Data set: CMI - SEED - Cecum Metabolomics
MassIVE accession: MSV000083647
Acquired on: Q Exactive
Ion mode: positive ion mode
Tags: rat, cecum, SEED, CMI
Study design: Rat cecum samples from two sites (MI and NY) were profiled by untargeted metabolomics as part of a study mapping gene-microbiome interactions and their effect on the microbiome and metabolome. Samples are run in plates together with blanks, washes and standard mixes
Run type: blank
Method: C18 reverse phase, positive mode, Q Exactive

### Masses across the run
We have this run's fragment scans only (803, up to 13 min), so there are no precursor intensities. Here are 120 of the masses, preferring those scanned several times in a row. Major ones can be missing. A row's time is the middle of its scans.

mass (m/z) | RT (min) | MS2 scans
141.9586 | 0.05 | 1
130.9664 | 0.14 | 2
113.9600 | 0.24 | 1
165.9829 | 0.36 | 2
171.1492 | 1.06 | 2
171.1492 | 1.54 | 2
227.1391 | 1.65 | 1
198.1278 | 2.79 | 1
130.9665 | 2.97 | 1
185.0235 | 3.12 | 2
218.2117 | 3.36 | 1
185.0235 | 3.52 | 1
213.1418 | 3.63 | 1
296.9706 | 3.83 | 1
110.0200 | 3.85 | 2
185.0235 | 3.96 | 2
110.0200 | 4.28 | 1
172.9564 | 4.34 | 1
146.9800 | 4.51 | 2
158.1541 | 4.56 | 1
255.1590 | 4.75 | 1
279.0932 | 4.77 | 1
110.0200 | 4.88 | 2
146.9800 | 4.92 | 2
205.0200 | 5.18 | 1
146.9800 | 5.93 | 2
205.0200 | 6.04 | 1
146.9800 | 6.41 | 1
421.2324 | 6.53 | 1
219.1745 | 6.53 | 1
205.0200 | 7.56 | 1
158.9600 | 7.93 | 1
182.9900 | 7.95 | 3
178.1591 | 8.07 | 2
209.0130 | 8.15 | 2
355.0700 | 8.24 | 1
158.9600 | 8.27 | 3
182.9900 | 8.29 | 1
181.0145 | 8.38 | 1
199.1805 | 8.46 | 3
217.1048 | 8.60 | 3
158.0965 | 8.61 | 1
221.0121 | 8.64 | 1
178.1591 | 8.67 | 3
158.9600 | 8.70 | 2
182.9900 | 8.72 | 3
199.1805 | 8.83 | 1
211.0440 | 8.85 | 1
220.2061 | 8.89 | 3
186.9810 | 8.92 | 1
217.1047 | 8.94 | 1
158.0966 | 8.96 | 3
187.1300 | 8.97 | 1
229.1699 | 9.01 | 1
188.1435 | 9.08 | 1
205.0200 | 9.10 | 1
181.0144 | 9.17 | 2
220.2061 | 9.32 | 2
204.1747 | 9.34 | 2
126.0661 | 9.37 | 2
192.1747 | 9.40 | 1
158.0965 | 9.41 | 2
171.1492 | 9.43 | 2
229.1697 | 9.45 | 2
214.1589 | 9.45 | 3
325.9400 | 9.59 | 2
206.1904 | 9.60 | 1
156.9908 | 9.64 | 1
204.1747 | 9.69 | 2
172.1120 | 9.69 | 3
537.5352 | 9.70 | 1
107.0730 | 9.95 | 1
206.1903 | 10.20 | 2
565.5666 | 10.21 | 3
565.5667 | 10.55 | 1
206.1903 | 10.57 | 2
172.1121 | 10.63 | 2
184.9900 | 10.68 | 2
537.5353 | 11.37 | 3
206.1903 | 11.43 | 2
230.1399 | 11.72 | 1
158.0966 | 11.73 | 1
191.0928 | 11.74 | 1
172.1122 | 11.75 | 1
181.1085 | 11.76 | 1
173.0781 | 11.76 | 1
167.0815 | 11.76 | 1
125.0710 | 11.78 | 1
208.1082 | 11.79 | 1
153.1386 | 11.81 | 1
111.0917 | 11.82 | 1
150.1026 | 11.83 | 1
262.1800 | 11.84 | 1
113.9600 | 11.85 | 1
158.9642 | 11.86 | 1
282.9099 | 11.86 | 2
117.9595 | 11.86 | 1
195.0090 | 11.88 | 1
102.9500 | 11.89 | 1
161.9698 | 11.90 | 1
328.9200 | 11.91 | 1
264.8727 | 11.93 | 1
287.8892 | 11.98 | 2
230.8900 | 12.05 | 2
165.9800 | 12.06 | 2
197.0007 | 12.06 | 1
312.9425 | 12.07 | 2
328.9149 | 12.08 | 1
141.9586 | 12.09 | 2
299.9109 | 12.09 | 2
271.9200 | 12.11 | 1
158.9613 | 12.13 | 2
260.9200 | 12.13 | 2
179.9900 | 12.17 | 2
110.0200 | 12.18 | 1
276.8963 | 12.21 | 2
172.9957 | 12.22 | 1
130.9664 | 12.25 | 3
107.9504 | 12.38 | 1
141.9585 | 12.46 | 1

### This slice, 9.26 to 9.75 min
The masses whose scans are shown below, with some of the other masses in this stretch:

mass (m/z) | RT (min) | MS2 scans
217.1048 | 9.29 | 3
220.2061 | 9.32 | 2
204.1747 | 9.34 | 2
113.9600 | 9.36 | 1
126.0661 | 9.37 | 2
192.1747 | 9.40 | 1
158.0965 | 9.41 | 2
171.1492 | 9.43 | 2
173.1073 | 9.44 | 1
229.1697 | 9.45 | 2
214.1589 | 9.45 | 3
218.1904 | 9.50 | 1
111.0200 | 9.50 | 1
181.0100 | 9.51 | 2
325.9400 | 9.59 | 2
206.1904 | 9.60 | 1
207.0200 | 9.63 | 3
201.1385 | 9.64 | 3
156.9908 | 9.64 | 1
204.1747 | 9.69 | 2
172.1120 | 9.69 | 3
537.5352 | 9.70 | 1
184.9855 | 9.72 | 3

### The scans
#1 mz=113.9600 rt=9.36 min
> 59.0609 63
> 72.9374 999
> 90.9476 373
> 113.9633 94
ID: Reads as inorganic or metal-containing ion. (p = 0.80)

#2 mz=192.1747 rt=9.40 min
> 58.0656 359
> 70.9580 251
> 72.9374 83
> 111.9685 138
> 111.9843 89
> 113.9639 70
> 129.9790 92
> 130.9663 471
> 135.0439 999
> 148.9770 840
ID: Composition C13H22N+; not identified further. This scan alone may not settle the call. Much of the strong signal is not assigned to this ion.

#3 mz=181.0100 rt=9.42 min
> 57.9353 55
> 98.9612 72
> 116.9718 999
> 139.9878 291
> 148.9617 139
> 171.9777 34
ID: Reads as inorganic or metal-containing ion. (p = 0.80)

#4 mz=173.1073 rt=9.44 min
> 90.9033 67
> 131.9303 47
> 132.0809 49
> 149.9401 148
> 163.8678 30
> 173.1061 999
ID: Reads as inorganic or metal-containing ion. (p = 0.80)

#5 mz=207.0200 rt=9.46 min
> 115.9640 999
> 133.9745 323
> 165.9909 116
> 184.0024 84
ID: Reads as inorganic or metal-containing ion. This scan alone may not settle the call. (p = 0.78)

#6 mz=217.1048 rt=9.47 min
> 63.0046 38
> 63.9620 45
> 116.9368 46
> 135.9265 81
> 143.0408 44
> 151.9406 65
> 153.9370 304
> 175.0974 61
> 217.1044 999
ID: Reads as inorganic or metal-containing ion. (p = 0.80)

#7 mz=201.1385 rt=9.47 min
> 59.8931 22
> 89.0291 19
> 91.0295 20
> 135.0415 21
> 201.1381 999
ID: Tentative composition C13H17N2+. This scan alone may not settle the call.

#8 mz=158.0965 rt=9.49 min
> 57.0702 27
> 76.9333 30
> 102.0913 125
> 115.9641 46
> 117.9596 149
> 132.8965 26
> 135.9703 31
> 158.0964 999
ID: Reads as inorganic or metal-containing ion. This scan alone may not settle the call. (p = 0.78)

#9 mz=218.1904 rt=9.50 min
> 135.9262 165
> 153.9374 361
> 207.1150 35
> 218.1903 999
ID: Tentative composition C15H24N+. This scan alone may not settle the call.

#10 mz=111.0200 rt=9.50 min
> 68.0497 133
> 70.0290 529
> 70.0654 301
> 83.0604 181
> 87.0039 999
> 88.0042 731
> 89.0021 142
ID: No confident match or formula.

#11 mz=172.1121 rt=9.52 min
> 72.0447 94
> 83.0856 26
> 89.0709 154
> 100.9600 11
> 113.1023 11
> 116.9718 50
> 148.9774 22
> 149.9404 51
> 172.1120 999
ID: Tentative composition C12H14N+. Possibly formed in the source.

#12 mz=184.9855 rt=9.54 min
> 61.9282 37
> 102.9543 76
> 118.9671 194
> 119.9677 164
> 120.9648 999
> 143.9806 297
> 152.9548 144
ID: Reads as inorganic or metal-containing ion. (p = 0.80)

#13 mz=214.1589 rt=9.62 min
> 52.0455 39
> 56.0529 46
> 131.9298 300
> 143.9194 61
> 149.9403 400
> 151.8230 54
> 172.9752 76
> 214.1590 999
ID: Reads as inorganic or metal-containing ion. This scan alone may not settle the call. (p = 0.78)

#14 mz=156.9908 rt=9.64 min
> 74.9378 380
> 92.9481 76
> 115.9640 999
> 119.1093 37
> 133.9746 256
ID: Reads as inorganic or metal-containing ion. (p = 0.80)

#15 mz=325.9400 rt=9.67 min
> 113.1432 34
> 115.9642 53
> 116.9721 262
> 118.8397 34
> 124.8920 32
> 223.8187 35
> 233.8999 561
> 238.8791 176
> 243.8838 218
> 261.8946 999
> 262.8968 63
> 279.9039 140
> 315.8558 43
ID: Reads as inorganic or metal-containing ion. (p = 0.80)

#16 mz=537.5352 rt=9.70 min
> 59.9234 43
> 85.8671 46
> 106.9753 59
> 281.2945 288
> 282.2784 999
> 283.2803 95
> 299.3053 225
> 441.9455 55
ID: [M+H]+ of C34H68N2O2; a weak lead is N-[2-(hexadecanoylamino)ethyl]hexadecanamide, CCCCCCCCCCCCCCCC(=O)NCCNC(=O)CCCCCCCCCCCCCCC or something close to it. (p = 0.67). Class: Fatty Acyls.
Assigned peaks:
- 281.2945 C18H37N2+
- 282.2784 C18H36NO+
- 299.3053 C18H39N2O+

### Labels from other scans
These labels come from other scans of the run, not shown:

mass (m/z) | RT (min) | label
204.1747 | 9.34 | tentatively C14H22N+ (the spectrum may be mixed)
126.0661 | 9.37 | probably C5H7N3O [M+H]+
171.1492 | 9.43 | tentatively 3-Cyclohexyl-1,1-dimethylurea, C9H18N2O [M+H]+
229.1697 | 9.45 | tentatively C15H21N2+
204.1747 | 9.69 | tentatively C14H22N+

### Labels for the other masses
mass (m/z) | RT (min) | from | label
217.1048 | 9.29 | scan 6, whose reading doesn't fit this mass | unknown
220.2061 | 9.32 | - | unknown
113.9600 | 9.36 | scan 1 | probably an inorganic or metal-containing ion
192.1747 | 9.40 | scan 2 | probably C13H22N+ (the spectrum may be mixed)
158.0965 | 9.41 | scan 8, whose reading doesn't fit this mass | unknown
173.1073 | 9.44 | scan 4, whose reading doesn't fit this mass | unknown
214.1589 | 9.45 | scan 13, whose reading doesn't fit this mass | unknown
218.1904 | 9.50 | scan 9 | tentatively C15H24N+
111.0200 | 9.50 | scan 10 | unknown
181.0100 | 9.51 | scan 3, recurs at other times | probably an inorganic or metal-containing ion (perhaps background, or a peak's tail)
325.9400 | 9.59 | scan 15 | probably an inorganic or metal-containing ion
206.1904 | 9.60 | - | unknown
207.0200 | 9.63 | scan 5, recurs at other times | probably an inorganic or metal-containing ion (perhaps background, or a peak's tail)
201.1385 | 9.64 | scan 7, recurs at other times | tentatively C13H17N2+ (perhaps background, or a peak's tail)
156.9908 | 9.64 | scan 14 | probably an inorganic or metal-containing ion
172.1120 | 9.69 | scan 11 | tentatively C12H14N+
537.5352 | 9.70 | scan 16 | tentatively N-[2-(hexadecanoylamino)ethyl]hexadecanamide or an isomer, C34H68N2O2 [M+H]+, usually a lab contaminant
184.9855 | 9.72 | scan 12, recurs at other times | probably an inorganic or metal-containing ion (perhaps background, or a peak's tail)